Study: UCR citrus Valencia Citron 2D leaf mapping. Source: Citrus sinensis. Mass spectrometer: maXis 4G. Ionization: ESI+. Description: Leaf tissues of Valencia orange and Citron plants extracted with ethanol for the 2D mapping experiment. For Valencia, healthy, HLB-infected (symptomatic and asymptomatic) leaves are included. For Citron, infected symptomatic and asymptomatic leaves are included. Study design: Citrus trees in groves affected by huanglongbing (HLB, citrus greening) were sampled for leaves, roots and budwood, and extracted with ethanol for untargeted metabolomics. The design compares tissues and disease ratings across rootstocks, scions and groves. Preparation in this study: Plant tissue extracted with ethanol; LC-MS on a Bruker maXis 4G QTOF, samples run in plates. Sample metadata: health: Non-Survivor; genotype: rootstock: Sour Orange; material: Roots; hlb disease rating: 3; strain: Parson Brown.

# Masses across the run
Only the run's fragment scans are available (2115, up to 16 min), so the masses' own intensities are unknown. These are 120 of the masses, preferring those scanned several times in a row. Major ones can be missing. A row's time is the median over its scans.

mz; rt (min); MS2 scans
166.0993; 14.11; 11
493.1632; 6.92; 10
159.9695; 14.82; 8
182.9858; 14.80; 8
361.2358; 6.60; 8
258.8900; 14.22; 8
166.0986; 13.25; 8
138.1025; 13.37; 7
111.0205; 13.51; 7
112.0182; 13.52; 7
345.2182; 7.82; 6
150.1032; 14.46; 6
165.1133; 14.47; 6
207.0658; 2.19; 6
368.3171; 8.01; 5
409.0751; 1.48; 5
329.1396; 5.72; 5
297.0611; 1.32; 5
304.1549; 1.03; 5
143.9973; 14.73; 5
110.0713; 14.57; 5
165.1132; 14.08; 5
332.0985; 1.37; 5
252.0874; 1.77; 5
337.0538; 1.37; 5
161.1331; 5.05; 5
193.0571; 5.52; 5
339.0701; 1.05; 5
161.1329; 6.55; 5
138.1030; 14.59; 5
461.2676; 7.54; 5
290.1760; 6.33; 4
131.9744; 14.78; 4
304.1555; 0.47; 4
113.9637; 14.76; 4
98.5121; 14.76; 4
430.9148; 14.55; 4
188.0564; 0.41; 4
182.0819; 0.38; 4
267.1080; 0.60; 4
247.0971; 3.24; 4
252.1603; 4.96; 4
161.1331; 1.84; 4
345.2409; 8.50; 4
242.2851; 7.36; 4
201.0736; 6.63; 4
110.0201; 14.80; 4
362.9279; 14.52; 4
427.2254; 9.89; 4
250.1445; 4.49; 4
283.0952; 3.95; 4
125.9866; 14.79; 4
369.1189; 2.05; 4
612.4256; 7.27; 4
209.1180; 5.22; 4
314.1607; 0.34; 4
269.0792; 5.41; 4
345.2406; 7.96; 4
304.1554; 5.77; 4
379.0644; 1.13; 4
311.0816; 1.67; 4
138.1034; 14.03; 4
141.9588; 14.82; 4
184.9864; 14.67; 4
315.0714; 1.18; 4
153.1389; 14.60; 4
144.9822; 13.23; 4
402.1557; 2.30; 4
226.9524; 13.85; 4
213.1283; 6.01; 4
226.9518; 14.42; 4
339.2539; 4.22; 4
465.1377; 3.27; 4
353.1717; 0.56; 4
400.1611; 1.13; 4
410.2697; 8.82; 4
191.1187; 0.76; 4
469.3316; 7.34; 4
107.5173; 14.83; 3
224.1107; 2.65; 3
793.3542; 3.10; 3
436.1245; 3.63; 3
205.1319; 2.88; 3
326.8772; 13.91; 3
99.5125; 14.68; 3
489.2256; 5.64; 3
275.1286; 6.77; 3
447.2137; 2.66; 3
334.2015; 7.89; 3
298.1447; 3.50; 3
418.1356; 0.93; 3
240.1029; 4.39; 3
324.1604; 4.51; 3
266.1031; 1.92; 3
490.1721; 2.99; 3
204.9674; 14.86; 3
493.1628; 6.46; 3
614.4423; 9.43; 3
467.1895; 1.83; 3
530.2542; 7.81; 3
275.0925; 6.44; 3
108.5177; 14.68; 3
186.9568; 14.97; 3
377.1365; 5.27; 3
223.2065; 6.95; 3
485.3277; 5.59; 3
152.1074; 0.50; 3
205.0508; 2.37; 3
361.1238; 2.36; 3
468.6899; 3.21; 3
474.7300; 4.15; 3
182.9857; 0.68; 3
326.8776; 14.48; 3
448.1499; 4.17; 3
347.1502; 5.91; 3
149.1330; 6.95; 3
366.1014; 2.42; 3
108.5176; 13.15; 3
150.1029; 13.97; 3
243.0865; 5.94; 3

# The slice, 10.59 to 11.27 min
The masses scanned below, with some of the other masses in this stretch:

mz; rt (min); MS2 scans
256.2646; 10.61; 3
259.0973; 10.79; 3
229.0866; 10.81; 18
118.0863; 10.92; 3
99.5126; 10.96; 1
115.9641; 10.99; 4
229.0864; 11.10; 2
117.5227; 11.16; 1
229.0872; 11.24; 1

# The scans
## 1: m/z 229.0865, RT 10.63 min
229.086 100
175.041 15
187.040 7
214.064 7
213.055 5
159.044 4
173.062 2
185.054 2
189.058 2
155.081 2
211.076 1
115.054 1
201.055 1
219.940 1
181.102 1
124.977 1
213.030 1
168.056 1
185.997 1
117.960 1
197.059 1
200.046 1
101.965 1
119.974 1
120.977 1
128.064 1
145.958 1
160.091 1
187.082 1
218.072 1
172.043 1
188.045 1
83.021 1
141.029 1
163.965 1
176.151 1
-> Neutral losses: C3H6 to 187.040. Fragment formulas: 213.055 C13H9O3+, 211.076 C14H11O2+, 201.055 C12H9O3+, 187.040 C11H7O3+, 159.044 C10H7O2+, 115.054 C9H7+. C14H13O3+; most likely C14H12O3 as [M+H]+. No structure assigned.
Candidates for C14H12O3 [M+H]+, with the chance of each:
- Seselin, CC1(C)C=Cc2c(ccc3ccc(=O)oc23)O1, p=0.18
- Xanthyletin, CC1(C)C=Cc2cc3ccc(=O)oc3cc2O1, p=0.11
- other, p=0.71

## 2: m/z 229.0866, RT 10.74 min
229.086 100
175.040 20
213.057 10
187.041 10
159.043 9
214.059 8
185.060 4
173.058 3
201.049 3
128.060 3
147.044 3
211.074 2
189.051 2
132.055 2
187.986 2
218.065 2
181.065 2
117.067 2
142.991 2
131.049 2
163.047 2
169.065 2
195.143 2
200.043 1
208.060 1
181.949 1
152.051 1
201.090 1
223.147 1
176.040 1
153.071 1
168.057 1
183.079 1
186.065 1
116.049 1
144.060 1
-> Neutral losses: C3H6 to 187.041. C14H13O3+; most likely C14H12O3 as [M+H]+. No structure assigned. Likely class: Coumarins and derivatives. This scan alone may not settle the call.
Candidates for C14H12O3 [M+H]+, with the chance of each:
- Seselin, CC1(C)C=Cc2c(ccc3ccc(=O)oc23)O1, p=0.08
- angenomalin, C=C(C)C1Cc2c(ccc3ccc(=O)oc23)O1, p=0.07
- other, p=0.85

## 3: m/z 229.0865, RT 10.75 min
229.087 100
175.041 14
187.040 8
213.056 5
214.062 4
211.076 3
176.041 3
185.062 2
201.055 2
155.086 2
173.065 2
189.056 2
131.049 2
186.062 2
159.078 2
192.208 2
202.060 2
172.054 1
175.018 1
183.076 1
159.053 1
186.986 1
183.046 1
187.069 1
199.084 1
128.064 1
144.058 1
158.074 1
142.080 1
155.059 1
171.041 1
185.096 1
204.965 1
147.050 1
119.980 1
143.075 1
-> Neutral losses: H2O to 211.076, C2H4 to 201.055, C3H6 to 187.040, C2H2O3 to 155.086. The ion is C14H13O3+. This scan alone may not settle the call.

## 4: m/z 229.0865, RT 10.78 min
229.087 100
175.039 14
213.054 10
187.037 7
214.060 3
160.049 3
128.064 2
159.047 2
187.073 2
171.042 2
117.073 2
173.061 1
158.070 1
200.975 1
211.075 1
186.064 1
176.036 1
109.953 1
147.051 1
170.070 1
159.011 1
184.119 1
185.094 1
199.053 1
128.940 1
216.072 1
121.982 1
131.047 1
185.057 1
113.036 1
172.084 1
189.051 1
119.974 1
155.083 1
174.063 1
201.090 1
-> C14H13O3+; most likely C14H12O3 as [M+H]+. No structure assigned. Likely class: Coumarins and derivatives. This scan alone may not settle the call.
Candidates for C14H12O3 [M+H]+, with the chance of each:
- Seselin, CC1(C)C=Cc2c(ccc3ccc(=O)oc23)O1, p=0.08
- angenomalin, C=C(C)C1Cc2c(ccc3ccc(=O)oc23)O1, p=0.07
- other, p=0.85

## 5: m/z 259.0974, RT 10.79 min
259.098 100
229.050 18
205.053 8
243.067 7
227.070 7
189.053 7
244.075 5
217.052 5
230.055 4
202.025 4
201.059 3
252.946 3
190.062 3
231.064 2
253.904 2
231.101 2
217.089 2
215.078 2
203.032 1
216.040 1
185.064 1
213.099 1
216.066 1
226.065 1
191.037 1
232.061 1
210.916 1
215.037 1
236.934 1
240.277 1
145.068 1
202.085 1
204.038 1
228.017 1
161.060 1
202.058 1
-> Neutral losses: CO to 231.101, C2H4 to 231.064, CH4O to 227.070, C3H6 to 217.052. Assigned ions: 243.067 C14H11O4+, 229.050 C13H9O4+, 227.070 C14H11O3+. C15H15O4+; most likely C15H14O4 as [M+H]+. No structure assigned.
Candidates for C15H14O4 [M+H]+, with the chance of each:
- Xanthoxyletin, COc1c2c(cc3oc(=O)ccc13)OC(C)(C)C=C2, p=0.24
- 5-Methoxyseselin, COc1cc2c(c3oc(=O)ccc13)C=CC(C)(C)O2, p=0.07
- other, p=0.69

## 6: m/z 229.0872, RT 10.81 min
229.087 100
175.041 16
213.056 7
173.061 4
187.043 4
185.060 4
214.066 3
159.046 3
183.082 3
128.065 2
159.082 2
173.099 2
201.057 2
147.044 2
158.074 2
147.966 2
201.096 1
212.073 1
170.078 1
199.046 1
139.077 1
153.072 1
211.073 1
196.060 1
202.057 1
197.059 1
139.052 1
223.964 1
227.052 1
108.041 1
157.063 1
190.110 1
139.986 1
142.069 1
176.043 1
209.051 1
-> Neutral losses: C2H4 to 201.057, CH2O2 to 183.082. The ion is C14H13O3+. This scan alone may not settle the call.

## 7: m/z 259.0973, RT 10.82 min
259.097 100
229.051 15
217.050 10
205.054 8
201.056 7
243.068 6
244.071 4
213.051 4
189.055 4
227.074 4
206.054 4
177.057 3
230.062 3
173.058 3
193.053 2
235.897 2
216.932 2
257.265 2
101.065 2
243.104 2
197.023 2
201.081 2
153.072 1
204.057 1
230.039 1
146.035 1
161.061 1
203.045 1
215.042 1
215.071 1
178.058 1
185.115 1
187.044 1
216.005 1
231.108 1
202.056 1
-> Neutral losses: C3H6 to 217.050. Fragment formulas: 229.051 C13H9O4+, 217.050 C12H9O4+, 215.071 C13H11O3+, 189.055 C11H9O3+, 173.058 C11H9O2+. The ion is C15H15O4+.

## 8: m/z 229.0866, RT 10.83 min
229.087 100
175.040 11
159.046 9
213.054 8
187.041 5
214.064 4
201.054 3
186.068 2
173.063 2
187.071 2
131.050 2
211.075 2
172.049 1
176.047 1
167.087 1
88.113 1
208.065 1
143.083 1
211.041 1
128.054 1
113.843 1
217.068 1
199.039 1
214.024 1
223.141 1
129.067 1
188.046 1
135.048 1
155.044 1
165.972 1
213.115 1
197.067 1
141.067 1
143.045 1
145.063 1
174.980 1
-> Fragments: 213.054 C13H9O3+, 175.040 C10H7O3+. C14H13O3+; most likely C14H12O3 as [M+H]+. No structure assigned.
Candidates for C14H12O3 [M+H]+, with the chance of each:
- Seselin, CC1(C)C=Cc2c(ccc3ccc(=O)oc23)O1, p=0.19
- Xanthyletin, CC1(C)C=Cc2cc3ccc(=O)oc3cc2O1, p=0.11
- other, p=0.70

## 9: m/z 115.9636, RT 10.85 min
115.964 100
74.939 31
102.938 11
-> Reads as inorganic or metal-containing ion. This scan alone may not settle the call.

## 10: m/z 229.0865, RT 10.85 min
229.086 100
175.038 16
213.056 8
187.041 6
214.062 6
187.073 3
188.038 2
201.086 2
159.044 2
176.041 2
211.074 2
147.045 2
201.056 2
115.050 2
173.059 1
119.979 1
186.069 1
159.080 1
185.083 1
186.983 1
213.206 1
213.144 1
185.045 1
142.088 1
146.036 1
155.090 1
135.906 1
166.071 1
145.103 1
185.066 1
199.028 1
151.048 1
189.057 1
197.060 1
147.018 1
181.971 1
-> Assigned ions: 213.056 C13H9O3+, 175.038 C10H7O3+, 159.044 C10H7O2+. C14H13O3+; most likely C14H12O3 as [M+H]+. No structure assigned.
Candidates for C14H12O3 [M+H]+, with the chance of each:
- Seselin, CC1(C)C=Cc2c(ccc3ccc(=O)oc23)O1, p=0.19
- Xanthyletin, CC1(C)C=Cc2cc3ccc(=O)oc3cc2O1, p=0.11
- other, p=0.70

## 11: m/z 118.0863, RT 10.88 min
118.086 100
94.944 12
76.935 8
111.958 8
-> The ion is C5H12NO2+.

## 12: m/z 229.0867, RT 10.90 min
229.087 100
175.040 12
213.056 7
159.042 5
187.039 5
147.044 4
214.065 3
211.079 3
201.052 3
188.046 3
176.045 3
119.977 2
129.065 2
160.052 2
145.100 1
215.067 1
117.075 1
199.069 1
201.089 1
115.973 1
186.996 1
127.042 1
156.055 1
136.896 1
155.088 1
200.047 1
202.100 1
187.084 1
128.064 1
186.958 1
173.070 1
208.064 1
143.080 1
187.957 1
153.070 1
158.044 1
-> Fragment formulas: 213.056 C13H9O3+, 187.039 C11H7O3+, 175.040 C10H7O3+, 153.070 C12H9+, 147.044 C9H7O2+, 145.100 C11H13+. The ion is C14H13O3+.
Candidates, with the chance of each:
- Marmesin, CC(C)(O)C1Cc2cc3ccc(=O)oc3cc2O1 as [M+H-H2O]+, p=0.25
- 2-prop-1-en-2-yl-2,3-dihydrofuro[2,3-g]chromen-6-one, C=C(C)C1Cc2cc3oc(=O)ccc3cc2O1 as [M+H]+, p=0.06
- other, p=0.69

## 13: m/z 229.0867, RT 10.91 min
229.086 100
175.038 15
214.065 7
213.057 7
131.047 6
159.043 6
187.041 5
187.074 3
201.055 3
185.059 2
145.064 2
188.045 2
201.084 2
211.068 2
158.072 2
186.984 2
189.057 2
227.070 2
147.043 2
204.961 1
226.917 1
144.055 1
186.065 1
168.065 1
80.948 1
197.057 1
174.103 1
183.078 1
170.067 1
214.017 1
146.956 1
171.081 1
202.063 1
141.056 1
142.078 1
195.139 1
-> Assigned ions: 201.055 C12H9O3+, 187.074 C12H11O2+, 175.038 C10H7O3+, 159.043 C10H7O2+. C14H13O3+; most likely C14H12O3 as [M+H]+. No structure assigned.
Candidates for C14H12O3 [M+H]+, with the chance of each:
- Seselin, CC1(C)C=Cc2c(ccc3ccc(=O)oc23)O1, p=0.19
- Xanthyletin, CC1(C)C=Cc2cc3ccc(=O)oc3cc2O1, p=0.11
- other, p=0.70

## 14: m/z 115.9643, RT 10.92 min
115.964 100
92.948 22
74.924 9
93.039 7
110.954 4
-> Reads as inorganic or metal-containing ion. This scan alone may not settle the call.

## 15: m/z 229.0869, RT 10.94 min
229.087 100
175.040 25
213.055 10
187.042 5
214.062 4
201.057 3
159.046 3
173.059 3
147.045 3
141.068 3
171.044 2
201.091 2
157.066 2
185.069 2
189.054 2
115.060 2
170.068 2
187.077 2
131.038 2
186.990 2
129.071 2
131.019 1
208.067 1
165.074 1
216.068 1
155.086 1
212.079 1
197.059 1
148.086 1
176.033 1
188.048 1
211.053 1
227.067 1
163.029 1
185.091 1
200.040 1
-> Assigned ions: 213.055 C13H9O3+, 175.040 C10H7O3+, 173.059 C11H9O2+, 147.045 C9H7O2+. The ion is C14H13O3+. Likely class: Coumarins and derivatives.
Candidates, with the chance of each:
- angenomalin, C=C(C)C1Cc2c(ccc3ccc(=O)oc23)O1 as [M+H]+, p=0.10
- Marmesin, CC(C)(O)C1Cc2cc3ccc(=O)oc3cc2O1 as [M+H-H2O]+, p=0.07
- 2-prop-1-en-2-yl-2,3-dihydrofuro[2,3-g]chromen-6-one, C=C(C)C1Cc2cc3oc(=O)ccc3cc2O1 as [M+H]+, p=0.06
- other, p=0.77

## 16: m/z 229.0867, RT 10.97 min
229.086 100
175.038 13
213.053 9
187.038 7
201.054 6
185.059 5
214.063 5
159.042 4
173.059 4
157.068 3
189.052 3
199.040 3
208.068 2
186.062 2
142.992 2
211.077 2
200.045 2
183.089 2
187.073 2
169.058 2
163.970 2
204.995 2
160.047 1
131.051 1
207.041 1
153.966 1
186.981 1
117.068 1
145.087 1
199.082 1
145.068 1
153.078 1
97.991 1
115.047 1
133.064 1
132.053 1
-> Assigned product ions: 213.053 C13H9O3+, 201.054 C12H9O3+, 187.038 C11H7O3+, 185.059 C12H9O2+, 175.038 C10H7O3+, 159.042 C10H7O2+. The ion is C14H13O3+.

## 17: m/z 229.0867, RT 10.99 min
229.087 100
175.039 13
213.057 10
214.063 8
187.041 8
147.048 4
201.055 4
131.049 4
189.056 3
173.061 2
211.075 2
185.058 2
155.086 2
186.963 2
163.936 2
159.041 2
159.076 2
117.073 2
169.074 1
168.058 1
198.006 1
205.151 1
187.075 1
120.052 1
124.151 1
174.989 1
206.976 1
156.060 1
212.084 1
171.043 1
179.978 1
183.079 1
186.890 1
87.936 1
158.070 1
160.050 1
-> Fragment formulas: 211.075 C14H11O2+, 201.055 C12H9O3+, 189.056 C11H9O3+, 175.039 C10H7O3+, 173.061 C11H9O2+, 131.049 C9H7O+. C14H13O3+; most likely C14H12O3 as [M+H]+. No structure assigned.
Candidates for C14H12O3 [M+H]+, with the chance of each:
- Seselin, CC1(C)C=Cc2c(ccc3ccc(=O)oc23)O1, p=0.19
- Xanthyletin, CC1(C)C=Cc2cc3ccc(=O)oc3cc2O1, p=0.11
- other, p=0.70

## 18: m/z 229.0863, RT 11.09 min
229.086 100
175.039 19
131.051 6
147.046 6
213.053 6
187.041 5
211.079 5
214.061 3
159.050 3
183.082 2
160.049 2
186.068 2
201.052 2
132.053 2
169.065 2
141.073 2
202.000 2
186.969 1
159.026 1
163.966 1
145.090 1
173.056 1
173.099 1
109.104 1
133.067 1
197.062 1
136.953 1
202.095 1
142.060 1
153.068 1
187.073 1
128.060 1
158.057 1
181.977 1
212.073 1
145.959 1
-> Peaks explained: 213.053 C13H9O3+, 183.082 C13H11O+, 175.039 C10H7O3+. The ion is C14H13O3+. Likely class: Coumarins and derivatives.
Candidates, with the chance of each:
- angenomalin, C=C(C)C1Cc2c(ccc3ccc(=O)oc23)O1 as [M+H]+, p=0.14
- Marmesin, CC(C)(O)C1Cc2cc3ccc(=O)oc3cc2O1 as [M+H-H2O]+, p=0.10
- 2-prop-1-en-2-yl-2,3-dihydrofuro[2,3-g]chromen-6-one, C=C(C)C1Cc2cc3oc(=O)ccc3cc2O1 as [M+H]+, p=0.09
- other, p=0.67

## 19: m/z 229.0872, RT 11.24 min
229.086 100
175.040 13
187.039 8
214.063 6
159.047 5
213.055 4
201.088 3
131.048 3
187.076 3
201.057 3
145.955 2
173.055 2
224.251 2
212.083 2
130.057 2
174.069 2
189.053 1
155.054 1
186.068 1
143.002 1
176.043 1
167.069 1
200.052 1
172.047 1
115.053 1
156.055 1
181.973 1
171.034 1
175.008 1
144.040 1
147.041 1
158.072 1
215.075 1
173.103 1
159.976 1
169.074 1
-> Assigned product ions: 213.055 C13H9O3+, 187.039 C11H7O3+, 175.040 C10H7O3+, 131.048 C9H7O+. C14H13O3+; most likely C14H12O3 as [M+H]+. No structure assigned.
Candidates for C14H12O3 [M+H]+, with the chance of each:
- Seselin, CC1(C)C=Cc2c(ccc3ccc(=O)oc23)O1, p=0.18
- Xanthyletin, CC1(C)C=Cc2cc3ccc(=O)oc3cc2O1, p=0.11
- other, p=0.71

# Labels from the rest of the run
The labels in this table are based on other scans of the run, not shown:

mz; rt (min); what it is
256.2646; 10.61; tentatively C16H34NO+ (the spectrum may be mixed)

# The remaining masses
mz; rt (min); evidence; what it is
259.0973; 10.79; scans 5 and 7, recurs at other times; probably C15H14O4 [M+H]+ (perhaps background, or a peak's tail)
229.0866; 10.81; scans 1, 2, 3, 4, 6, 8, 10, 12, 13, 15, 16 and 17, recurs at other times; probably C14H12O3 [M+H]+ (perhaps background, or a peak's tail)
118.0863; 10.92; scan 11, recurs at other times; probably C5H12NO2+ (perhaps background, or a peak's tail)
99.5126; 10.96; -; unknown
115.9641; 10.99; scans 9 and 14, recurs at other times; probably an inorganic or metal-containing ion (perhaps background, or a peak's tail)
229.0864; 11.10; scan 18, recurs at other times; C14H13O3+ (perhaps background, or a peak's tail)
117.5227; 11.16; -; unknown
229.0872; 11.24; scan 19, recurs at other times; probably C14H12O3 [M+H]+ (perhaps background, or a peak's tail)